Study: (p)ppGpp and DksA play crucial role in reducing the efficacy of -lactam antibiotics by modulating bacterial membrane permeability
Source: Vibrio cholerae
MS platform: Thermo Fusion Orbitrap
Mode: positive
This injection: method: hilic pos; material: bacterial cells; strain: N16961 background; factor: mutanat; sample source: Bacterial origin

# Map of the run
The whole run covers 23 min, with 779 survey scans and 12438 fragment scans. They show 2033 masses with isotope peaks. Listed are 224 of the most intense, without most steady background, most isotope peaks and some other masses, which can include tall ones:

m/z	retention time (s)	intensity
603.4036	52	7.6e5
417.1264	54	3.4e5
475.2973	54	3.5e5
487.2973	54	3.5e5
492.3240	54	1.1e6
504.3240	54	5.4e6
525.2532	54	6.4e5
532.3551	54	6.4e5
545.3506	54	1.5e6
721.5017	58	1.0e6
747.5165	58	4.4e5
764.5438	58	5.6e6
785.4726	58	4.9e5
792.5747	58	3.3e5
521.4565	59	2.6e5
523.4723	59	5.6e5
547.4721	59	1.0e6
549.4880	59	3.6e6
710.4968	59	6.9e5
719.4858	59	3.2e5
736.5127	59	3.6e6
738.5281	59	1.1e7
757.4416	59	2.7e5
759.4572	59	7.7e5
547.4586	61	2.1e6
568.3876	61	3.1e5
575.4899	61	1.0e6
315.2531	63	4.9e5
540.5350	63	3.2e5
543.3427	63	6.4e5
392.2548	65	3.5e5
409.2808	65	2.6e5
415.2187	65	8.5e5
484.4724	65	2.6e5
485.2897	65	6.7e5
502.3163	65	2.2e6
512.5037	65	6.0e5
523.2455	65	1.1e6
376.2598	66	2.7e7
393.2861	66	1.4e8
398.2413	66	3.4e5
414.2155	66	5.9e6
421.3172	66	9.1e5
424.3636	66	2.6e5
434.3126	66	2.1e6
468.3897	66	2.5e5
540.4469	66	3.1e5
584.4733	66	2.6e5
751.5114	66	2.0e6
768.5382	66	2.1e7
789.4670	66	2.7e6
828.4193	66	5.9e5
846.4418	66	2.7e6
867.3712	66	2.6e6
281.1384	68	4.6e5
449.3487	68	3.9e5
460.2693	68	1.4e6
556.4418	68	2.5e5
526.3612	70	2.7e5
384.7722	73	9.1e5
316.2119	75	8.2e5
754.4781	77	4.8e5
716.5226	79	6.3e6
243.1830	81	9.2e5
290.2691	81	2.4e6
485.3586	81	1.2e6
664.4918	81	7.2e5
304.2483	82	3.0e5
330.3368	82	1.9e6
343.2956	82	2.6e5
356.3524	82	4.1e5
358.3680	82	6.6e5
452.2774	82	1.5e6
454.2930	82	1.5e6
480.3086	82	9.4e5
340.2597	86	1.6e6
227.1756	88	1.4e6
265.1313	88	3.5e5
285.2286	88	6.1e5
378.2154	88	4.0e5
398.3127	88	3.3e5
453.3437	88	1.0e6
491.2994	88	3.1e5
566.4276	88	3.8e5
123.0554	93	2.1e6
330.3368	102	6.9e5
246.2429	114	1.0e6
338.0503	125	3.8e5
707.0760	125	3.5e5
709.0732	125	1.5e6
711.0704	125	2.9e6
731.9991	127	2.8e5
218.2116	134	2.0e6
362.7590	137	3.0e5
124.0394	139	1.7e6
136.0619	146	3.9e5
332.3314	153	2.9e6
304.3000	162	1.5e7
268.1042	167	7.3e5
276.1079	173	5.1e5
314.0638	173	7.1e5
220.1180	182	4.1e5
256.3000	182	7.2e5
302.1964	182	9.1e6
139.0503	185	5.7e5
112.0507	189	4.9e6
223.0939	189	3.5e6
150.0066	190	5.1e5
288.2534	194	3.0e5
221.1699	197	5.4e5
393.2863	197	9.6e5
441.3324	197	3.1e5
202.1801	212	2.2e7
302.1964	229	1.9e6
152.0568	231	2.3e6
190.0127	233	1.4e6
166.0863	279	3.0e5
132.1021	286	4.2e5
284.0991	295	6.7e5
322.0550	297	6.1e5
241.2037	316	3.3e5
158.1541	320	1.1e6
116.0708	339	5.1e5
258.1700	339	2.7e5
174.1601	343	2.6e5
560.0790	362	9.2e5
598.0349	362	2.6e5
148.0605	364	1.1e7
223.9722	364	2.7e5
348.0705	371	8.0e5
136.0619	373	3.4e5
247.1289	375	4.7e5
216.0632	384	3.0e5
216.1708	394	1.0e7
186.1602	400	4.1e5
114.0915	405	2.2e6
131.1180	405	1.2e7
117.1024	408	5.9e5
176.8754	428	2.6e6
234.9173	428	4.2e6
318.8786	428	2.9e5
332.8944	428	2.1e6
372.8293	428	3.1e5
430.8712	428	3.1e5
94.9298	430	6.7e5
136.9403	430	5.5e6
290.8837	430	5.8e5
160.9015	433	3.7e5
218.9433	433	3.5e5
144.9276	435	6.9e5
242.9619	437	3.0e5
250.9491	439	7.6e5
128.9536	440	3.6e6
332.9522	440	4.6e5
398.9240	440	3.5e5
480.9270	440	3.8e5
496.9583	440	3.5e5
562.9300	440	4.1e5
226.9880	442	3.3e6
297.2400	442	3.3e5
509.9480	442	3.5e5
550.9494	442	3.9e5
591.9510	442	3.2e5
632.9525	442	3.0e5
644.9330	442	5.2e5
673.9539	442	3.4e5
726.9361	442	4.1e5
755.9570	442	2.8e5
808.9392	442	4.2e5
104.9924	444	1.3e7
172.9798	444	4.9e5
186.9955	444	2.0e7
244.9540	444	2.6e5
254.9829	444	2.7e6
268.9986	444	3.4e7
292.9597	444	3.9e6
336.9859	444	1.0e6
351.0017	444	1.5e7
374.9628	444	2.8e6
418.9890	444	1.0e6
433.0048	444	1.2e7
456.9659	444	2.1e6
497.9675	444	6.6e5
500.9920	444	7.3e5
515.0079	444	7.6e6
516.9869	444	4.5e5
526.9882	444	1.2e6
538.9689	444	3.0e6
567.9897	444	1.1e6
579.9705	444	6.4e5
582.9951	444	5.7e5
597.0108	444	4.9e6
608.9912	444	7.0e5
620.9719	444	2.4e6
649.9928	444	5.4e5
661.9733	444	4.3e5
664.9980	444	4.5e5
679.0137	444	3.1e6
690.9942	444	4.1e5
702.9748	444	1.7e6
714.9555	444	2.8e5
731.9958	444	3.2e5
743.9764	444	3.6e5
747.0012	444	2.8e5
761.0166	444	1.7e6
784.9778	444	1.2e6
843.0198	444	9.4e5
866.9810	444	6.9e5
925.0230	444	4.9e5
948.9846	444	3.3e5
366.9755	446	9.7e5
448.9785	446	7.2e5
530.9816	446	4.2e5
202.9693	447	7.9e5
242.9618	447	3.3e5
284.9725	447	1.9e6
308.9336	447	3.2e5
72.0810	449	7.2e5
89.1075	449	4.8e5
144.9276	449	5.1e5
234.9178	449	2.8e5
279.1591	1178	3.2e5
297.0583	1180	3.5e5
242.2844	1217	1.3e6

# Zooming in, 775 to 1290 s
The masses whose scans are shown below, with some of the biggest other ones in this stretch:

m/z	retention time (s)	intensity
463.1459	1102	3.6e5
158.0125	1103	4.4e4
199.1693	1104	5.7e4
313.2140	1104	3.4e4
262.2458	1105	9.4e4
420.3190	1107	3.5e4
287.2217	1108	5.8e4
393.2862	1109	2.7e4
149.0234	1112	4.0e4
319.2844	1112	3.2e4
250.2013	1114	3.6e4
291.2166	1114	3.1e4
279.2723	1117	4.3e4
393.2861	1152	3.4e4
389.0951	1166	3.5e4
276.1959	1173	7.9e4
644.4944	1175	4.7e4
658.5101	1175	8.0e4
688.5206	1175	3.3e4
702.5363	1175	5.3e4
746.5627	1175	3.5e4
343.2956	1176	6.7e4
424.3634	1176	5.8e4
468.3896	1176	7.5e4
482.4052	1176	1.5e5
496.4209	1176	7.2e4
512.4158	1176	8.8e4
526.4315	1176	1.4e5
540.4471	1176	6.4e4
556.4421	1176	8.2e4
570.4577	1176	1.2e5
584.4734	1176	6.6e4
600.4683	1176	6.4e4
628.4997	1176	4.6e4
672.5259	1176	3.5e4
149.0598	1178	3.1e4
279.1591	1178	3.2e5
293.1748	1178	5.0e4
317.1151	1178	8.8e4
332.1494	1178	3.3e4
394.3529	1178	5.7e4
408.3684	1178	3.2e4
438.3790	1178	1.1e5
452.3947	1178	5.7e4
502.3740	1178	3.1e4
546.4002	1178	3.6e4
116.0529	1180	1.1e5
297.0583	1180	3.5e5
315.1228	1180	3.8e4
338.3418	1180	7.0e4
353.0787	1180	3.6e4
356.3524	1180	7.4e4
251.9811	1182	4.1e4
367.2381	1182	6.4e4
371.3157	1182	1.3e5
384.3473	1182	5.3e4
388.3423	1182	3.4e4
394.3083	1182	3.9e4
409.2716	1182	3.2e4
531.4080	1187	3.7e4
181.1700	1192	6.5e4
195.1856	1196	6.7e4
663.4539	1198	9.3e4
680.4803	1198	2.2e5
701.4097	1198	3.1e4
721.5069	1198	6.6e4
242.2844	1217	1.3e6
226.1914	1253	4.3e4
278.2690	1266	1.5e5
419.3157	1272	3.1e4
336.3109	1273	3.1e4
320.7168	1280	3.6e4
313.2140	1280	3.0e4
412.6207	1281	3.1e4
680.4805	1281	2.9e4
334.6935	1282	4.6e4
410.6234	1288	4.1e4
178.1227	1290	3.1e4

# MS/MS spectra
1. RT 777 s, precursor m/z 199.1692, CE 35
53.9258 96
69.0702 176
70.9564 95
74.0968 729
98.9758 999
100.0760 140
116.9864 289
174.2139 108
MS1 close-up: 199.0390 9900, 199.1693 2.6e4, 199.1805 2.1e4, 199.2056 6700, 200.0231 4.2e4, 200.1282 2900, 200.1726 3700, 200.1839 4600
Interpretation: Ion formula probably C12H23O2+. Much of the strong signal is not assigned to this ion. The spectrum may be mixed.

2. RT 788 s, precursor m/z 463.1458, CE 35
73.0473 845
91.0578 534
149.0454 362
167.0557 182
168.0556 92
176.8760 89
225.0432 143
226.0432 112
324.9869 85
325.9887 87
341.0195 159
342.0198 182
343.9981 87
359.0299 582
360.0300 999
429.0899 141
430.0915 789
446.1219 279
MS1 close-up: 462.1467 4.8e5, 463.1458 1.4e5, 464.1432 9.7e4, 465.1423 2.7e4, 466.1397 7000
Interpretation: Likely siloxane background ion. (p = 0.95)

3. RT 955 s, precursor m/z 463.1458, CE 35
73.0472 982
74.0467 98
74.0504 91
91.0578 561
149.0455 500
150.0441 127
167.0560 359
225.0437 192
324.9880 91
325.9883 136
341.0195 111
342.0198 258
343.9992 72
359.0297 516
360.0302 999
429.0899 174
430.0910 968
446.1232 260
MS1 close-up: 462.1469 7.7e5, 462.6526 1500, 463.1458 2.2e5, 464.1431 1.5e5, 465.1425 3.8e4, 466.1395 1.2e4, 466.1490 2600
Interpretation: Likely siloxane background ion. (p = 0.95)

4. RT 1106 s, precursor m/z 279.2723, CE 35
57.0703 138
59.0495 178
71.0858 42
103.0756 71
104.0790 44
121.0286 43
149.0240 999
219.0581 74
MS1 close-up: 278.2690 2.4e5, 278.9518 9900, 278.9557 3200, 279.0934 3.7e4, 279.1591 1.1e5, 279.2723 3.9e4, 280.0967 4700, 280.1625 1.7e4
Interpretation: Ion formula C15H36NO3+; adduct and structure open. The selected precursor is its M+1 isotope peak. The spectrum may be mixed.

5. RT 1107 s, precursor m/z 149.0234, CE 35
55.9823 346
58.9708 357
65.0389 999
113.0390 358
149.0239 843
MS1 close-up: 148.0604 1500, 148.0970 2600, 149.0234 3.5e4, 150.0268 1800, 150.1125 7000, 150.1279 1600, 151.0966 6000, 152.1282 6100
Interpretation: Ion formula C8H5O3+; adduct and structure open. Possibly formed in the source.

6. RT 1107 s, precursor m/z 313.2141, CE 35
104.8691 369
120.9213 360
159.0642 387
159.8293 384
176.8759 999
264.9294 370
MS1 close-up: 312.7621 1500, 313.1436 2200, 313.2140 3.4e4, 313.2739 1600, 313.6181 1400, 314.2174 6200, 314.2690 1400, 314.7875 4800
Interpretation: Ion formula C16H34KO3+; adduct and structure open. Another ion of the same compound would help confirm this. Much of the strong signal is not assigned to this ion.

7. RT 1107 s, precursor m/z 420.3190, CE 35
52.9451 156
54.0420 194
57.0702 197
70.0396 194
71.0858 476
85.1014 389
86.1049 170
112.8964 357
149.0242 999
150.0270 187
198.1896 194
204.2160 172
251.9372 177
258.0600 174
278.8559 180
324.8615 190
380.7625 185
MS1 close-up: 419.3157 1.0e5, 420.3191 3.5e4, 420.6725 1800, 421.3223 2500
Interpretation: Ion formula C26H43O4+; adduct and structure open. The selected precursor is its M+1 isotope peak.

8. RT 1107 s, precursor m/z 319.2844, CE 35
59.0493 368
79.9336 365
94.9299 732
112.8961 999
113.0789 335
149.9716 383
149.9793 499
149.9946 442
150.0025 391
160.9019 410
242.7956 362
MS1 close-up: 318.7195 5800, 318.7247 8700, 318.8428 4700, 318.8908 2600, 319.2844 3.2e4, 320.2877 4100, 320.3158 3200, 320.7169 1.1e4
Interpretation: Ion formula probably C18H39O4+. Another ion of the same compound would help confirm this. Much of the strong signal is not assigned to this ion.

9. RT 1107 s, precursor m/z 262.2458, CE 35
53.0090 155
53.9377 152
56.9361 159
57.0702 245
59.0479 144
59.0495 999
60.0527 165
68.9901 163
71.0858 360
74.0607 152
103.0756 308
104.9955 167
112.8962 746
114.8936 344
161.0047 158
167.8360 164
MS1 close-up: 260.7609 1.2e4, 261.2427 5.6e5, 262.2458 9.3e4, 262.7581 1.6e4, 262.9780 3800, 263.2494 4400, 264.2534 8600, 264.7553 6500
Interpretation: Ion formula C15H33O3+; adduct and structure open. The selected precursor is its M+1 isotope peak.

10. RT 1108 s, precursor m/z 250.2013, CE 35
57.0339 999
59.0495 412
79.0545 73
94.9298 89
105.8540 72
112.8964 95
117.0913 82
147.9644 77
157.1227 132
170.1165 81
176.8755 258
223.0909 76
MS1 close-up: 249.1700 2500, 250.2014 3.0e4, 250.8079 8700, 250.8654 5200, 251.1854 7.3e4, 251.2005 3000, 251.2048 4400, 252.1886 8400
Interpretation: Ion formula probably C12H28NO4+. (p = 0.67).
Possible structures for C12H24O4 [M+NH4]+ (probability):
  0.31 C=CCOCC(C)OCC(C)OCC(C)O
  0.05 2-[2-(2-prop-2-enoxypropoxy)propoxy]propan-1-ol, C=CCOC(C)COC(C)COC(C)CO
  0.64 other

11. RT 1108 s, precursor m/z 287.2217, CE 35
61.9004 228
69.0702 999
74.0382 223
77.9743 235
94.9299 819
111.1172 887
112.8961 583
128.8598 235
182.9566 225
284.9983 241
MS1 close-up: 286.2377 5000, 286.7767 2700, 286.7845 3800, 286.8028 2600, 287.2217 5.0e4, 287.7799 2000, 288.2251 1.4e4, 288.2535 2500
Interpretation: [M+H]+ of C16H30O4, probably 2,2,4-Trimethyl-1,3-pentadienol diisobutyrate, CC(C)C(=O)OCC(C)(C)C(OC(=O)C(C)C)C(C)C. Much of the strong signal is not assigned to this ion.

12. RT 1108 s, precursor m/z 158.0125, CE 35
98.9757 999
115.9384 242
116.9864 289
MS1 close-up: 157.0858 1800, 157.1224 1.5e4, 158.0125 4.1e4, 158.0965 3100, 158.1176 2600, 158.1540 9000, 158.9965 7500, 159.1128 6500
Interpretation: Likely calcium adduct ion: CaC4H8NO3+. A better scan would help confirm this. (p = 0.85)

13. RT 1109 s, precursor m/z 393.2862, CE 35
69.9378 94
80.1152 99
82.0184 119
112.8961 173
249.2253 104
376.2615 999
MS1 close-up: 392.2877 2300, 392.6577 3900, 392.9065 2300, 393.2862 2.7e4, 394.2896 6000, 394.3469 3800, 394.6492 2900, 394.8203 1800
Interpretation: Neutral losses: NH3 to 376.2615. Ion formula probably C21H37N4O3+. (p = 0.62)

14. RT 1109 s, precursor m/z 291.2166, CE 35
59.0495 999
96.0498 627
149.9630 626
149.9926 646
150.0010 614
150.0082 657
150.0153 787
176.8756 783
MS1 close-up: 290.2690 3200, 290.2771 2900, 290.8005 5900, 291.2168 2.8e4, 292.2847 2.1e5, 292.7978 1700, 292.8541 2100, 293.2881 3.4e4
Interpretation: Ion formula probably C15H31O5+. A better scan would help confirm this. Much of the strong signal is not assigned to this ion.

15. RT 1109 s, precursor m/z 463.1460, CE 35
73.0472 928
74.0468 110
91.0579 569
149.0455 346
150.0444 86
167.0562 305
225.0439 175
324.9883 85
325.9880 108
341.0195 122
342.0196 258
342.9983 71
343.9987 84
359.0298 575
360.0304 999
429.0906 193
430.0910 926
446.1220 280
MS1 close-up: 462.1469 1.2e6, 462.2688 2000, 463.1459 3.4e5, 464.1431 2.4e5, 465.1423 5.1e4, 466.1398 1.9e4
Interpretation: Likely siloxane background ion. (p = 0.95)

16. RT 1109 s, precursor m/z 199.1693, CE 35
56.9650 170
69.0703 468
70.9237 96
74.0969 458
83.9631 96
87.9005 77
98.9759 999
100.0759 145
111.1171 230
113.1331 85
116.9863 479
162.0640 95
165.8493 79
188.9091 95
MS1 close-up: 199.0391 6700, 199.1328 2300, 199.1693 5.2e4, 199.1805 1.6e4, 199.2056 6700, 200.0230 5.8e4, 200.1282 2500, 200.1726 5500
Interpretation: Ion formula probably C12H23O2+. Much of the strong signal is not assigned to this ion.

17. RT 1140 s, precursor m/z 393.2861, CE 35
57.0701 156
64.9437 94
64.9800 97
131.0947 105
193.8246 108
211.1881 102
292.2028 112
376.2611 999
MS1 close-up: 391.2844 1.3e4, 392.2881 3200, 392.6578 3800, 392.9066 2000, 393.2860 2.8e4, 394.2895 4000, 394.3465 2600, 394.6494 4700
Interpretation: Ion formula probably C21H37N4O3+. (p = 0.54).
Possible structures for C21H33N3O3 [M+NH4]+ (probability):
  0.20 CC(C)(C)C(=O)Nc1cc(NC(=O)C(C)(C)C)cc(NC(=O)C(C)(C)C)c1
  0.80 other

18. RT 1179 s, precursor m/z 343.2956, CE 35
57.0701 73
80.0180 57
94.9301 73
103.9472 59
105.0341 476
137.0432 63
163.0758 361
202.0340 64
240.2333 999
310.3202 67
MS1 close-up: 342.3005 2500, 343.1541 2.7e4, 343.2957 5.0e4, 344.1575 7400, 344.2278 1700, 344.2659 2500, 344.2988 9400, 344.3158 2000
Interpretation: Ion formula C19H39N2O3+; adduct and structure open. (p = 1.00) Likely class: Carboxylic acids and derivatives.

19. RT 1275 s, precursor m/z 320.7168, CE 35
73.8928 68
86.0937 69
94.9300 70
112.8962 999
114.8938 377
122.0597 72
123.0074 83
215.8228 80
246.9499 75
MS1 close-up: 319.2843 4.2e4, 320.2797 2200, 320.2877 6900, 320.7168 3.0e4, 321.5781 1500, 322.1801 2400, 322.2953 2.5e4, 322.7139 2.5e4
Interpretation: Likely inorganic or metal-containing ion. A better scan would help confirm this. (p = 0.78)

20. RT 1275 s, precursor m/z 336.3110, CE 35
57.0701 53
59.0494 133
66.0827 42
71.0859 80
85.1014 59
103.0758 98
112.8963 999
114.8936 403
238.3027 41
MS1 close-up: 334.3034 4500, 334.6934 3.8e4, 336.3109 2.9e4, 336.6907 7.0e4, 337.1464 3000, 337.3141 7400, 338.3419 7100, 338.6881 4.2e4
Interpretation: Ion formula probably C18H42NO4+. Much of the strong signal is not assigned to this ion. The spectrum may be mixed.

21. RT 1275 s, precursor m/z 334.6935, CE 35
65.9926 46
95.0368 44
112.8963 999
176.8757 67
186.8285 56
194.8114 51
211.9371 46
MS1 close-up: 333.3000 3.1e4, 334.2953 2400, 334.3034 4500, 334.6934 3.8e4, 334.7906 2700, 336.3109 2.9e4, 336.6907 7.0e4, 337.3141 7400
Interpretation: Likely inorganic or metal-containing ion. A better scan would help confirm this. (p = 0.78)

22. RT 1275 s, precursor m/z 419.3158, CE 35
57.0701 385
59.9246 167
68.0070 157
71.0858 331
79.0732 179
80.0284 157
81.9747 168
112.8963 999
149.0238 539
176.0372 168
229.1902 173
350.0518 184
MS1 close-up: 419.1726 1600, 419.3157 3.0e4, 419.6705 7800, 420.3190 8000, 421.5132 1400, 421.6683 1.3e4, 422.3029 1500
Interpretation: Ion formula C26H43O4+; adduct and structure open. Much of the strong signal is not assigned to this ion.

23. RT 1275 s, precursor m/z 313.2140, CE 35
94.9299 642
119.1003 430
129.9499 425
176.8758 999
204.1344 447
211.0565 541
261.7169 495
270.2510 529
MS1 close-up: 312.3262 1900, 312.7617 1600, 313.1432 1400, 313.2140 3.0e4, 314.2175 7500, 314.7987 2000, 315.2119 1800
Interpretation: Ion formula C16H34KO3+; adduct and structure open. Another ion of the same compound would help confirm this. Much of the strong signal is not assigned to this ion.

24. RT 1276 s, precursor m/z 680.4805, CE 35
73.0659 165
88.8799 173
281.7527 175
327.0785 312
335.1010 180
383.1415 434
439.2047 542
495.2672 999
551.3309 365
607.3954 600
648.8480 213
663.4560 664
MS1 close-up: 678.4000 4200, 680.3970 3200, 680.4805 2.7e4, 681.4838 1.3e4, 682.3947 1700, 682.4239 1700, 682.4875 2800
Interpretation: Neutral losses: NH3 to 663.4560. [M+NH4]+ of C42H63O4P, probably Tris(2,4-di-tert-butylphenyl)phosphate, CC(C)(C)c1ccc(OP(=O)(Oc2ccc(C(C)(C)C)cc2C(C)(C)C)Oc2ccc(C(C)(C)C)cc2C(C)(C)C)c(C(C)(C)C)c1. (p = 0.82). Likely class: Organic phosphoric acids and derivatives.
Possible structures for C42H63O4P [M+NH4]+ (probability):
  0.82 Tris(2,4-di-tert-butylphenyl)phosphate, CC(C)(C)c1ccc(OP(=O)(Oc2ccc(C(C)(C)C)cc2C(C)(C)C)Oc2ccc(C(C)(C)C)cc2C(C)(C)C)c(C(C)(C)C)c1
  0.18 other

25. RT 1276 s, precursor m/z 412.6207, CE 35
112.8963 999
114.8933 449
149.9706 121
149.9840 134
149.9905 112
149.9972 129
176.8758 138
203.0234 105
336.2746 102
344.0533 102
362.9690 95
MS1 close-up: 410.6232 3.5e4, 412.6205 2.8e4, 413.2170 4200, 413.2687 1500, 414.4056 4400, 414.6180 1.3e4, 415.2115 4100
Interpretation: Likely inorganic or metal-containing ion. (p = 0.80)

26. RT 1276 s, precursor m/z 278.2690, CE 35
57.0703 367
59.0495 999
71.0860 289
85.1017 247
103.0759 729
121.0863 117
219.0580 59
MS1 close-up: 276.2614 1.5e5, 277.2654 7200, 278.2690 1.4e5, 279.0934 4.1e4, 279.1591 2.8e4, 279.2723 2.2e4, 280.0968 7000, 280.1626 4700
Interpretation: [M+NH4]+ of C15H32O3; a weak lead is 1-[2-(2-methoxyethoxy)ethoxy]decane, CCCCCCCCCCOCCOCCOC or something close to it. (p = 0.52) Likely class: Organooxygen compounds.

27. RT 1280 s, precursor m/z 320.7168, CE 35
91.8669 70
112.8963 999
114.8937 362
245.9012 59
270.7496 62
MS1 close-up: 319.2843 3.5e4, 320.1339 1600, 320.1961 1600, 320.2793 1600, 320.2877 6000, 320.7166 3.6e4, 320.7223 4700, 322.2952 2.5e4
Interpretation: Likely inorganic or metal-containing ion. (p = 0.65)

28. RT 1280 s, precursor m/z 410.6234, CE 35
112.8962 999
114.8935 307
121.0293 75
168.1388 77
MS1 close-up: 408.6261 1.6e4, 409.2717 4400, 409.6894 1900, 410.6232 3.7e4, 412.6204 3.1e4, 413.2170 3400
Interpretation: Likely inorganic or metal-containing ion. (p = 0.65)

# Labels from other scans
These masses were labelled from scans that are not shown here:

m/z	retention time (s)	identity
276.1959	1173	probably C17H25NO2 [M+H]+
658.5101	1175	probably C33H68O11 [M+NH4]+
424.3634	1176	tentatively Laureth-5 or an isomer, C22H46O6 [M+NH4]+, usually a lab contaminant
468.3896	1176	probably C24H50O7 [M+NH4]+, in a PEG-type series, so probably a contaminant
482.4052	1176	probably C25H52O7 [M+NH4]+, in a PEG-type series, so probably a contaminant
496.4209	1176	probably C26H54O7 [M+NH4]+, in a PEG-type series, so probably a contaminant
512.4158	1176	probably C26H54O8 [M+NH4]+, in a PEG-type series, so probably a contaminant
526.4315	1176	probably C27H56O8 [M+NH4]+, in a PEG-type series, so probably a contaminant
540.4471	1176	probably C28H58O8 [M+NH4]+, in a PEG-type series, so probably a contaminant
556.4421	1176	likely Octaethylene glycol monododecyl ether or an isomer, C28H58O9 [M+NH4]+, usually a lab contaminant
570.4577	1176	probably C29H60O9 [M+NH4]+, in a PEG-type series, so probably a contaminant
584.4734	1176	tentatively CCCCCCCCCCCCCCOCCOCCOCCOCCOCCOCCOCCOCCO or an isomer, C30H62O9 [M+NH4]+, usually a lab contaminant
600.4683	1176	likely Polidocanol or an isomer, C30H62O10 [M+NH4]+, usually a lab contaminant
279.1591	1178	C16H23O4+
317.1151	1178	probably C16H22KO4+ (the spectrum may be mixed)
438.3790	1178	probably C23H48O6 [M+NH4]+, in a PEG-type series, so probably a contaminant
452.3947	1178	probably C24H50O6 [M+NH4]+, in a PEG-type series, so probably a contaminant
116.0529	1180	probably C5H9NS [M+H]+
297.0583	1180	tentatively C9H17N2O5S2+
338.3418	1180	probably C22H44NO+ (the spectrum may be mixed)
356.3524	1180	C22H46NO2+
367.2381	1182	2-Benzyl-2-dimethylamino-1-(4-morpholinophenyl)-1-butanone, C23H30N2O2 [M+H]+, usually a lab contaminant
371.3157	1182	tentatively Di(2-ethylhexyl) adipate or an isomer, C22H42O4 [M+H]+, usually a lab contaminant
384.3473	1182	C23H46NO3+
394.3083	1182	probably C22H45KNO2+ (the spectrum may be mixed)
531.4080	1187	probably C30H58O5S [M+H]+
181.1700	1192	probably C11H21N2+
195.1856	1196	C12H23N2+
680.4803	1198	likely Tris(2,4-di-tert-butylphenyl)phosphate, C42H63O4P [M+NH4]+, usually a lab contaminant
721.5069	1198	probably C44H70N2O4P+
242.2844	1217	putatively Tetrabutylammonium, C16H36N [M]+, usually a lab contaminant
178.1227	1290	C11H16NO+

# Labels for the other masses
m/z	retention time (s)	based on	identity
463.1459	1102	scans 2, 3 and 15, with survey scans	probably an isotope peak of 462.1469
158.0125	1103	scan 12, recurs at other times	probably a calcium adduct ion (perhaps background, or a peak's tail)
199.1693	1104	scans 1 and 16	tentatively C12H23O2+ (the spectrum may be mixed)
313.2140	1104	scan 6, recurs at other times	probably C16H34KO3+ (the spectrum may be mixed) (perhaps background, or a peak's tail)
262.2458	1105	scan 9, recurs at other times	perhaps an isotope peak of C15H33O3+ (perhaps background, or a peak's tail)
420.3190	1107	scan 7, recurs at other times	perhaps an isotope peak of C26H43O4+ (perhaps background, or a peak's tail)
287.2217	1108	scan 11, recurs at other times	likely 2,2,4-Trimethyl-1,3-pentadienol diisobutyrate, C16H30O4 [M+H]+ (the spectrum may be mixed), usually a lab contaminant (perhaps background, or a peak's tail)
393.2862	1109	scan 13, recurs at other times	tentatively C21H37N4O3+ (perhaps background, or a peak's tail)
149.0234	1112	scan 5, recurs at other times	probably C8H5O3+ (perhaps background, or a peak's tail)
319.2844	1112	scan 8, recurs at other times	tentatively C18H39O4+ (the spectrum may be mixed) (perhaps background, or a peak's tail)
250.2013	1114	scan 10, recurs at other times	tentatively C12H28NO4+ (perhaps background, or a peak's tail)
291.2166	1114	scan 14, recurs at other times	tentatively C15H31O5+ (the spectrum may be mixed) (perhaps background, or a peak's tail)
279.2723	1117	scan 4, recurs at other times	perhaps an isotope peak of C15H36NO3+ (perhaps background, or a peak's tail)
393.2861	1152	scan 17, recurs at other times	tentatively C21H37N4O3+ (perhaps background, or a peak's tail)
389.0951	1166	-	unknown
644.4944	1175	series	likely a PEG-type polymer or detergent, in a series with steps of C2H4O
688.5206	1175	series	likely a PEG-type polymer or detergent, in a series with steps of C2H4O
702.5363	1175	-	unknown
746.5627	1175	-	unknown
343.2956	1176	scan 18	C19H39N2O3+
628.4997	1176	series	likely a PEG-type polymer or detergent, in a series with steps of C2H4O
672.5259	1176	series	likely a PEG-type polymer or detergent, in a series with steps of C2H4O
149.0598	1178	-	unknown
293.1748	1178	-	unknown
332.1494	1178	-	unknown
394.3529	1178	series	likely a PEG-type polymer or detergent, in a series with steps of C2H4O
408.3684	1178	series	likely a PEG-type polymer or detergent, in a series with steps of C2H4O
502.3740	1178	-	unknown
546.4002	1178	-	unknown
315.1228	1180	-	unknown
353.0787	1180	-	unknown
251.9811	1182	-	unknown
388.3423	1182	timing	probably [M+NH4]+ of the molecule that gives 371.3157 (tentatively Di(2-ethylhexyl) adipate or an isomer), usually a lab contaminant
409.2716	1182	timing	probably [M+K]+ of the molecule that gives 371.3157 (tentatively Di(2-ethylhexyl) adipate or an isomer), usually a lab contaminant
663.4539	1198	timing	probably [M+H]+ of the molecule that gives 680.4803 (likely Tris(2,4-di-tert-butylphenyl)phosphate), usually a lab contaminant
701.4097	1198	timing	probably [M+K]+ of the molecule that gives 680.4803 (likely Tris(2,4-di-tert-butylphenyl)phosphate), usually a lab contaminant
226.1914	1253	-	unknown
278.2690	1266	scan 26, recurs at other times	tentatively 1-[2-(2-methoxyethoxy)ethoxy]decane or an isomer, C15H32O3 [M+NH4]+, usually a lab contaminant (perhaps background, or a peak's tail)
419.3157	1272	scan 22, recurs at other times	probably C26H43O4+ (the spectrum may be mixed) (perhaps background, or a peak's tail)
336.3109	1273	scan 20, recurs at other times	tentatively C18H42NO4+ (the spectrum may be mixed) (perhaps background, or a peak's tail)
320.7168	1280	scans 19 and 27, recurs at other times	probably an inorganic or metal-containing ion (perhaps background, or a peak's tail)
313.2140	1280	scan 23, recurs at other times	probably C16H34KO3+ (the spectrum may be mixed) (perhaps background, or a peak's tail)
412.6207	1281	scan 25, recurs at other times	probably an inorganic or metal-containing ion (perhaps background, or a peak's tail)
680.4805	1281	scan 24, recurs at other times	likely Tris(2,4-di-tert-butylphenyl)phosphate, C42H63O4P [M+NH4]+, usually a lab contaminant (perhaps background, or a peak's tail)
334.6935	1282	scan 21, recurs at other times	probably an inorganic or metal-containing ion (perhaps background, or a peak's tail)
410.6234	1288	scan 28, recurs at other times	probably an inorganic or metal-containing ion (perhaps background, or a peak's tail)

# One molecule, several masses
- At 1182 s, 3 masses probably come from one molecule, tentatively Di(2-ethylhexyl) adipate or an isomer (C22H42O4), usually a lab contaminant: 371.3157 [M+H]+, 388.3423 [M+NH4]+ and 409.2716 [M+K]+.
- At 1198 s, 3 masses probably come from one molecule, likely Tris(2,4-di-tert-butylphenyl)phosphate (C42H63O4P), usually a lab contaminant: 680.4803 [M+NH4]+, 663.4539 [M+H]+ and 701.4097 [M+K]+.